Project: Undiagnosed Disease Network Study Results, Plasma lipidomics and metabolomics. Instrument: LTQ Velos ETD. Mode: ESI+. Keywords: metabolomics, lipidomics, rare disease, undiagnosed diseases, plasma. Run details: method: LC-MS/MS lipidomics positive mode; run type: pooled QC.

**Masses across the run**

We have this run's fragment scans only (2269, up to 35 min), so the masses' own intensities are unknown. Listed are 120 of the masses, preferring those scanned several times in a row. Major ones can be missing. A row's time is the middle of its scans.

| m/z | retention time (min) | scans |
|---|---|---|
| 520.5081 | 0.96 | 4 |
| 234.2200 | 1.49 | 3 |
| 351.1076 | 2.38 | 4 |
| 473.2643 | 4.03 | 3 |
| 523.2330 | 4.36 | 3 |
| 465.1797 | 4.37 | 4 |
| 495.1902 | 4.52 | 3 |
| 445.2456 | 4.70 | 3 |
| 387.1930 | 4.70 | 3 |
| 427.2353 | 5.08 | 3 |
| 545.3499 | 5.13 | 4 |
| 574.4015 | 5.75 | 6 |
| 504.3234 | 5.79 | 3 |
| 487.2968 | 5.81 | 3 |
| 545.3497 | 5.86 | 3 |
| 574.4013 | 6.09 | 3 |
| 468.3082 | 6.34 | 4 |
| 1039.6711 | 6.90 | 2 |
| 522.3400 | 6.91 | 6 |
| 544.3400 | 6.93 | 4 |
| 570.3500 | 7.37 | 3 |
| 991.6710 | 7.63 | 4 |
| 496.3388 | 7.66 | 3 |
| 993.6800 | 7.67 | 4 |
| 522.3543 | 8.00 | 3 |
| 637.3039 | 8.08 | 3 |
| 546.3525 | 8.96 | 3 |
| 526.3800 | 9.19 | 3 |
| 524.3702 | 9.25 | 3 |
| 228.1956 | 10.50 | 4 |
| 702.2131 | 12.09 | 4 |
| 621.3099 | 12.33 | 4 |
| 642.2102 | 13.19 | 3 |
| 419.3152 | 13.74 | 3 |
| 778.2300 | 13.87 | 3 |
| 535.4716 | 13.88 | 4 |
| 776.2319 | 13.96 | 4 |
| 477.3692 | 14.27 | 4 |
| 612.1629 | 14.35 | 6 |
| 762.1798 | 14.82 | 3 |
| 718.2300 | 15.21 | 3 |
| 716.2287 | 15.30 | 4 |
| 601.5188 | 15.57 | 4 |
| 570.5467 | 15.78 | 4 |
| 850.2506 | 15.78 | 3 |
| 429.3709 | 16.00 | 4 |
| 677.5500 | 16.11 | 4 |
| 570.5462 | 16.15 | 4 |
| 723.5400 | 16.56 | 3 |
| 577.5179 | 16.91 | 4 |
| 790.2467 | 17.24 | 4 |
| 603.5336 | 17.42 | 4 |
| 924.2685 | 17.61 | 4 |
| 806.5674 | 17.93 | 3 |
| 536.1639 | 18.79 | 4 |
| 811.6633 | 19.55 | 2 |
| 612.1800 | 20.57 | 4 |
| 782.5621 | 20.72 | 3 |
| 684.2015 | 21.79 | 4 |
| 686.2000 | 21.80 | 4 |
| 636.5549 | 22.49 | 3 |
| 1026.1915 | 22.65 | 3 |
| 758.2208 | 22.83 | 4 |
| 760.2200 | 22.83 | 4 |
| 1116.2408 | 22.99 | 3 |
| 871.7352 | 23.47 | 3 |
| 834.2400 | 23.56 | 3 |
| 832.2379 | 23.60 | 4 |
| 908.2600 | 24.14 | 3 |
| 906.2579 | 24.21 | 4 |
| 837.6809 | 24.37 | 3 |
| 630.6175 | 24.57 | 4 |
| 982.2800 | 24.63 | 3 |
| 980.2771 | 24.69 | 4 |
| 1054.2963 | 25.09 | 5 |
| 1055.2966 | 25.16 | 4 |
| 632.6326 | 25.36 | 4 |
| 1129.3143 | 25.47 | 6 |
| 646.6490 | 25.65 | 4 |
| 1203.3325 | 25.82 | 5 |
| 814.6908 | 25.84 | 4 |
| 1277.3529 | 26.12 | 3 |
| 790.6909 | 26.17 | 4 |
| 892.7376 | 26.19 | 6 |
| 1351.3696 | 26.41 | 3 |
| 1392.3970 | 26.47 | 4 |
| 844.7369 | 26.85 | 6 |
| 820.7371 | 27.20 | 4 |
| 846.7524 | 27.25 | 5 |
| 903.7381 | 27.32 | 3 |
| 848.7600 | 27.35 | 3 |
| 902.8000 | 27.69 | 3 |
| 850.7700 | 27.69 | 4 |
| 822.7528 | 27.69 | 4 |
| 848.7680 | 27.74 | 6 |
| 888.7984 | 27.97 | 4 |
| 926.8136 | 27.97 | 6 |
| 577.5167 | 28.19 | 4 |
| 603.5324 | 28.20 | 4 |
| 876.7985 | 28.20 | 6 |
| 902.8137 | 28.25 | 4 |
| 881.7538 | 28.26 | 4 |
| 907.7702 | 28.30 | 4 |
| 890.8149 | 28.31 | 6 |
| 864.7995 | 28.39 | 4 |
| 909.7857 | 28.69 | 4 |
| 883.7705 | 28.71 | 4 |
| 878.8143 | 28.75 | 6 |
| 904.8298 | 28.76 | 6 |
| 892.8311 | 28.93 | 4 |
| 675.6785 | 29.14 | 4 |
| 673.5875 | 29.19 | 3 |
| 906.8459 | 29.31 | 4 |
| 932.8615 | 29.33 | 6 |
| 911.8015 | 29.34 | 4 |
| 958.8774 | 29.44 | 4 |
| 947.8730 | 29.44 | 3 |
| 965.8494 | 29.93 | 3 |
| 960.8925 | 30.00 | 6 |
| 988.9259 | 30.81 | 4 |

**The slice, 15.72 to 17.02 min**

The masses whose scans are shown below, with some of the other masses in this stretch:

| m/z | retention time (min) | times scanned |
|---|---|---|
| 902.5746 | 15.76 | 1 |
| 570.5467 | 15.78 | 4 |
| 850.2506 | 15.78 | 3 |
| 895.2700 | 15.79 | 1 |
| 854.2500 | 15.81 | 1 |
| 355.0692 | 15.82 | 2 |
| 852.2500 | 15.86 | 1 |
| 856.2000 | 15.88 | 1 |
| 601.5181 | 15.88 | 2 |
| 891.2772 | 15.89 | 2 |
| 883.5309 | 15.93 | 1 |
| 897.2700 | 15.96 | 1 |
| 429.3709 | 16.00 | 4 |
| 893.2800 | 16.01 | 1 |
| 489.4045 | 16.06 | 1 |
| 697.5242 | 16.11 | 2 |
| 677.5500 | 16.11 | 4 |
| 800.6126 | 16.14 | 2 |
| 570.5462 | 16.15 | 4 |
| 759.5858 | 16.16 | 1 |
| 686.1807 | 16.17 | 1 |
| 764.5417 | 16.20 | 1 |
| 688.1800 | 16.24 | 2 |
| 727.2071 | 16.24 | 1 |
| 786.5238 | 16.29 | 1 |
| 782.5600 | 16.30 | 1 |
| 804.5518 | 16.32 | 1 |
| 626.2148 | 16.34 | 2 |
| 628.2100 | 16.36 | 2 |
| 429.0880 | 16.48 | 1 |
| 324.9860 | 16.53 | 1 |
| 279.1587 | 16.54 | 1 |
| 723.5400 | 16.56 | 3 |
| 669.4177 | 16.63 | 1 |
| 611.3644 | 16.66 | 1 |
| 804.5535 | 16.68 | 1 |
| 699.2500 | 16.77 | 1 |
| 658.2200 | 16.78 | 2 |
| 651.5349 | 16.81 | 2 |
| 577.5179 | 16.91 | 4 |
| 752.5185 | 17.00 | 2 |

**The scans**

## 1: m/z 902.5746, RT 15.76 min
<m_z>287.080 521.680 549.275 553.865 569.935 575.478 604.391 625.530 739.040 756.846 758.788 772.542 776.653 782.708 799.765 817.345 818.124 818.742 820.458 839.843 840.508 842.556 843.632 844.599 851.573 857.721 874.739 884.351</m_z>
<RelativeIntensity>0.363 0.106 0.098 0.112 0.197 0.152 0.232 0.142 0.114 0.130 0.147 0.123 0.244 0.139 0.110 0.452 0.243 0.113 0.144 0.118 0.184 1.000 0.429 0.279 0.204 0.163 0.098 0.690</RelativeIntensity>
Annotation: The ion is C47H85NO13P+. This ion alone may not settle the call.

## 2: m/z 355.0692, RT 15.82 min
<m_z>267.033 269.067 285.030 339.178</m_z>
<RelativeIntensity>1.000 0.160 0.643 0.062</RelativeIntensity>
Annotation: Likely siloxane background ion. A better scan would help confirm this. Confidence 0.93.

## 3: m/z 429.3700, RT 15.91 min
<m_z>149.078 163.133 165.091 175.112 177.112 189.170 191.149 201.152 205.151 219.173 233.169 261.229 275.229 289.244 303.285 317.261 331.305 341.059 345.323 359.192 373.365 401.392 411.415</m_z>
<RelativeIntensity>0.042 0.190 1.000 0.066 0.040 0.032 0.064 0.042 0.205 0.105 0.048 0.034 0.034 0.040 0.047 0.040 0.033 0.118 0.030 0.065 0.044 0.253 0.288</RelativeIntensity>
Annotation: Tentative composition C29H49O2+. A better scan would help confirm this.

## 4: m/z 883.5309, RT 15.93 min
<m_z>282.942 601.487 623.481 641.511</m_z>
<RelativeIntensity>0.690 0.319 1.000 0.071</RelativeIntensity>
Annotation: C45H81NaO13P+; most likely C45H81O13P as [M+Na]+. No structure assigned. Confidence 0.87. Likely class: Glycerophospholipids. A better scan would help confirm this.

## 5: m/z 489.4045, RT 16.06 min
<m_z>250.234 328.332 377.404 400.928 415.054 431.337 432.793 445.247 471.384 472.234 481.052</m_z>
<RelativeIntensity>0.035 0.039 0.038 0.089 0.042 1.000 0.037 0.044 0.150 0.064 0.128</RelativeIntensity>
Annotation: Ranked ion formulas (unconfirmed): C30H53N2O3+, score 0.33.

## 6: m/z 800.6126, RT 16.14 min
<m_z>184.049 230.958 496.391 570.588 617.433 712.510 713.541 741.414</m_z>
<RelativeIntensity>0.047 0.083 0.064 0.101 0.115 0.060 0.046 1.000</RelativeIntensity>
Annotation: Tentative composition C45H87NO8P+. A better scan would help confirm this. Much of the strong signal is not assigned to this ion.

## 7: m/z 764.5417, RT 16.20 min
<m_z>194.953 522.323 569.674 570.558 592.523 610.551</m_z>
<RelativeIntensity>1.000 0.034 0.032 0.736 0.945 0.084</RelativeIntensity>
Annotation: Tentative composition C40H79NO10P+. A better scan would help confirm this. Confidence 0.70.

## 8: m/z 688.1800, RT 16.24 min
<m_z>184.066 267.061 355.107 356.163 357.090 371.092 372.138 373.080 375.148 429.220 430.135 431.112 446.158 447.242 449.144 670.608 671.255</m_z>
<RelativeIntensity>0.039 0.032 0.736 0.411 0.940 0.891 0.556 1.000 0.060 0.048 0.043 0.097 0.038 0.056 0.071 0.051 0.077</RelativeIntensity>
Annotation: Likely siloxane background ion. A better scan would help confirm this. Confidence 0.93.

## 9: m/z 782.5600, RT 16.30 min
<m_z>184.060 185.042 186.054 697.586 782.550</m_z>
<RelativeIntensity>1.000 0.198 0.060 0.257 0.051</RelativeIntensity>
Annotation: A weak lead: PC 36:5, C44H78NO8P, [M+H]+. What was isolated is the M+2 isotope of that ion. Confidence 0.66.

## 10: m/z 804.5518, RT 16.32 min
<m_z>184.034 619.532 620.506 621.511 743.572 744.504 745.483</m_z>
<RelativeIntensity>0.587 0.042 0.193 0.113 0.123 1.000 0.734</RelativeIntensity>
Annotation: Tentative composition C46H79NO8P+. A better scan would help confirm this.

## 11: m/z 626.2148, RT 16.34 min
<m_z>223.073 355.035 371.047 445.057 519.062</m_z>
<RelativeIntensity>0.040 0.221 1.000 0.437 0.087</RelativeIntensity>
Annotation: Likely siloxane background ion. A better scan would help confirm this. Confidence 0.93.

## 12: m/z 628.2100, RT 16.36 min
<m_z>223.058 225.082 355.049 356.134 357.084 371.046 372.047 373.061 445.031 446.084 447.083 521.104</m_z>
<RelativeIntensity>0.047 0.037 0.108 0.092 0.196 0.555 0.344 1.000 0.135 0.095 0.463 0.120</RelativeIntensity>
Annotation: Likely siloxane background ion. A better scan would help confirm this. Confidence 0.93.

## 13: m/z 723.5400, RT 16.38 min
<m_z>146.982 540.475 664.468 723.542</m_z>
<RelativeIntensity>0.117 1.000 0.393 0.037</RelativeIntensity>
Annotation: A weak lead: SM 34:2;O2, C39H77N2O6P, [M+Na]+. Confidence 0.55.
Peaks:
  723.542: C39H77N2NaO6P+ precursor
  664.468: C36H68NNaO6P+ (loss of C3H9N)
  146.982: C2H5NaO4P+

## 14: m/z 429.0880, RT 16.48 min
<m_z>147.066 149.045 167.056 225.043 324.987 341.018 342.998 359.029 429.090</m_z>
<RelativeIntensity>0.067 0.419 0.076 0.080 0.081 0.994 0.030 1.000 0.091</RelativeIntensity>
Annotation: Likely siloxane background ion. Confidence 0.95.

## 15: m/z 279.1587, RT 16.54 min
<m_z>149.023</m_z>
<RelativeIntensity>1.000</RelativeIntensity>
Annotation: C16H23O4+; most likely C16H22O4 as [M+H]+. No structure assigned. Confidence 0.78.
Peaks:
  149.023: C8H5O3+
Candidates for C16H22O4 [M+H]+, with the chance of each:
  Diisobutyl phthalate, CC(C)COC(=O)c1ccccc1C(=O)OCC(C)C, p=0.29
  Dibutyl phthalate, CCCCOC(=O)c1ccccc1C(=O)OCCCC, p=0.07
  Octyl hydrogen phthalate, CCCCCCCCOC(=O)c1ccccc1C(=O)O, p=0.06
  MEHP, CCCCC(CC)COC(=O)c1ccccc1C(=O)O, p=0.05
  none of these, p=0.53

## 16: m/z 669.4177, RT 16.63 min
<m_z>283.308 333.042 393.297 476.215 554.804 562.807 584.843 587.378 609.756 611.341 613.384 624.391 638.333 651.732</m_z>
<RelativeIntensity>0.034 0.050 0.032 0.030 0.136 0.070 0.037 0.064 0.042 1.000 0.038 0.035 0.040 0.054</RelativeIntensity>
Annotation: Ranked ion formulas (unconfirmed): C31H61N2O13+, score 0.10.

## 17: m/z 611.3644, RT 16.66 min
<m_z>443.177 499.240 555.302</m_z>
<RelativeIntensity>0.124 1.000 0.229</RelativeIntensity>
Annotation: Tentative composition C40H52O3P+. Confidence 0.66. Likely class: Benzene and substituted derivatives.
Peaks:
  555.302: C36H44O3P+ (loss of C4H8)
  499.240: C32H36O3P+
  443.177: C28H28O3P+
Candidates for C40H51O3P [M+H]+, with the chance of each:
  CC(C)(C)c1ccc(OP(Oc2ccc(-c3ccccc3)cc2)Oc2ccc(C(C)(C)C)cc2C(C)(C)C)c(C(C)(C)C)c1 (in silico), p=0.10
  none of these, p=0.90

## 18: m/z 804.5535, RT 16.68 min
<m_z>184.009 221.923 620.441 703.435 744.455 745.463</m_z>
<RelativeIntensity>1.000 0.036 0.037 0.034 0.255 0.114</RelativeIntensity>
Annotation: The ion is C46H79NO8P+. A better scan would help confirm this.

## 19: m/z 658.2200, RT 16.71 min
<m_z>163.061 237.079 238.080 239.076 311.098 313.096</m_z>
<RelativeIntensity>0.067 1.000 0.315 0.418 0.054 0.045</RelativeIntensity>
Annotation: Ranked ion formulas (unconfirmed): C29H37N3NaO13+, score 0.16.

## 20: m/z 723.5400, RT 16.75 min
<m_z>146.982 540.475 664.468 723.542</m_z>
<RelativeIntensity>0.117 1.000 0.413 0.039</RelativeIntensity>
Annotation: A weak lead: SM 34:2;O2, C39H77N2O6P, [M+Na]+. Confidence 0.55.
Peaks:
  723.542: C39H77N2NaO6P+ precursor
  664.468: C36H68NNaO6P+ (loss of C3H9N)
  146.982: C2H5NaO4P+

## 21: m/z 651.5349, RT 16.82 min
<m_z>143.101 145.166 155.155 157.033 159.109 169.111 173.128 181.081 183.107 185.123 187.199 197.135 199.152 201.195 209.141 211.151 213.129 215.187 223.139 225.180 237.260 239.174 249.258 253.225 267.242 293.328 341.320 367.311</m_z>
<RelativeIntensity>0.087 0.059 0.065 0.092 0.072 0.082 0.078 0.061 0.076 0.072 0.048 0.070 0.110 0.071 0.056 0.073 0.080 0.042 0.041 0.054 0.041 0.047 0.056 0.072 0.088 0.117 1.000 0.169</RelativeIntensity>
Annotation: C43H71O4+; most likely C43H72O5 as [M+H-H2O]+. No structure assigned. A better scan would help confirm this. Confidence 0.88.
Peaks:
  341.320: C25H41+
  249.258: C18H33+

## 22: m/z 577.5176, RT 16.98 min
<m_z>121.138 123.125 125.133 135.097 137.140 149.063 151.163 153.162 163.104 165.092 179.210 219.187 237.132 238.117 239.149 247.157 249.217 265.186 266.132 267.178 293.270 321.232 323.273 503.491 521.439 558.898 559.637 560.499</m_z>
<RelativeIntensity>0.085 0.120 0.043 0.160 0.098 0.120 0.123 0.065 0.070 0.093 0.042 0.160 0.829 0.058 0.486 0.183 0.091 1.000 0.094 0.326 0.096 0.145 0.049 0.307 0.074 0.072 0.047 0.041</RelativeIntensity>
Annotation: The ion is C37H69O4+. A better scan would help confirm this.

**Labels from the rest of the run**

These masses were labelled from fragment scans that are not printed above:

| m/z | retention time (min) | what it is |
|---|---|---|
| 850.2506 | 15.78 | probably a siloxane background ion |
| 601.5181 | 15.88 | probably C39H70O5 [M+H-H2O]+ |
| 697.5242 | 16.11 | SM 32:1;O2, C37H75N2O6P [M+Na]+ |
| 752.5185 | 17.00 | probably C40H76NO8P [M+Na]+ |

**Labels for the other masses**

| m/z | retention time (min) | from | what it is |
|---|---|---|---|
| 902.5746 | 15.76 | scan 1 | probably C47H85NO13P+ |
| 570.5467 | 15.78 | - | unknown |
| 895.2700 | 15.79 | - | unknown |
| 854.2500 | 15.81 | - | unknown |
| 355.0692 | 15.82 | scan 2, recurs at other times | probably a siloxane background ion (perhaps background, or a peak's tail) |
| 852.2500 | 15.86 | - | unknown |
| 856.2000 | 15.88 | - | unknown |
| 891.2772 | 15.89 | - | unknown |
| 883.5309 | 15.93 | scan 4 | probably C45H81O13P [M+Na]+ |
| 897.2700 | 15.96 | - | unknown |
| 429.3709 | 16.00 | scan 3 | tentatively C29H49O2+ |
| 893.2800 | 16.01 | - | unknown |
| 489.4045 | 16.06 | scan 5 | unknown |
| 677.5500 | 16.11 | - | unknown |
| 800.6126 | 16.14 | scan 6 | tentatively C45H87NO8P+ (the spectrum may be mixed) |
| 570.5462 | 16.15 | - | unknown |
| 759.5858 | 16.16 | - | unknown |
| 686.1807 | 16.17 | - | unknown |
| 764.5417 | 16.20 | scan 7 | tentatively C40H79NO10P+ |
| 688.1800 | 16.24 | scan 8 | probably a siloxane background ion |
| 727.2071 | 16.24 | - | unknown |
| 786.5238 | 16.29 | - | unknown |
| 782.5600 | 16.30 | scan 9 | perhaps an isotope peak of C44H79NO8P+ |
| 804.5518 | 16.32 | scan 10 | tentatively C46H79NO8P+ |
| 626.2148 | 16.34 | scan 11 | probably a siloxane background ion |
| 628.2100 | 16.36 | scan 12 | probably a siloxane background ion |
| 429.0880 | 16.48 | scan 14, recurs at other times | probably a siloxane background ion (perhaps background, or a peak's tail) |
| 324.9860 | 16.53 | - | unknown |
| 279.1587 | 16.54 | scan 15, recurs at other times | probably C16H22O4 [M+H]+ (perhaps background, or a peak's tail) |
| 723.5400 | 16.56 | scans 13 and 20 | tentatively SM 34:2;O2, C39H77N2O6P [M+Na]+ |
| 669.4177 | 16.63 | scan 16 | unknown |
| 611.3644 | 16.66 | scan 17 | tentatively C40H52O3P+ |
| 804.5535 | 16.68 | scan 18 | probably C46H79NO8P+ |
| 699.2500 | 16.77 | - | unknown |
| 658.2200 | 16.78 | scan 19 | unknown |
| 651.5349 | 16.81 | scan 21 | probably C43H72O5 [M+H-H2O]+ |
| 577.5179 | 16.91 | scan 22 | probably C37H69O4+ |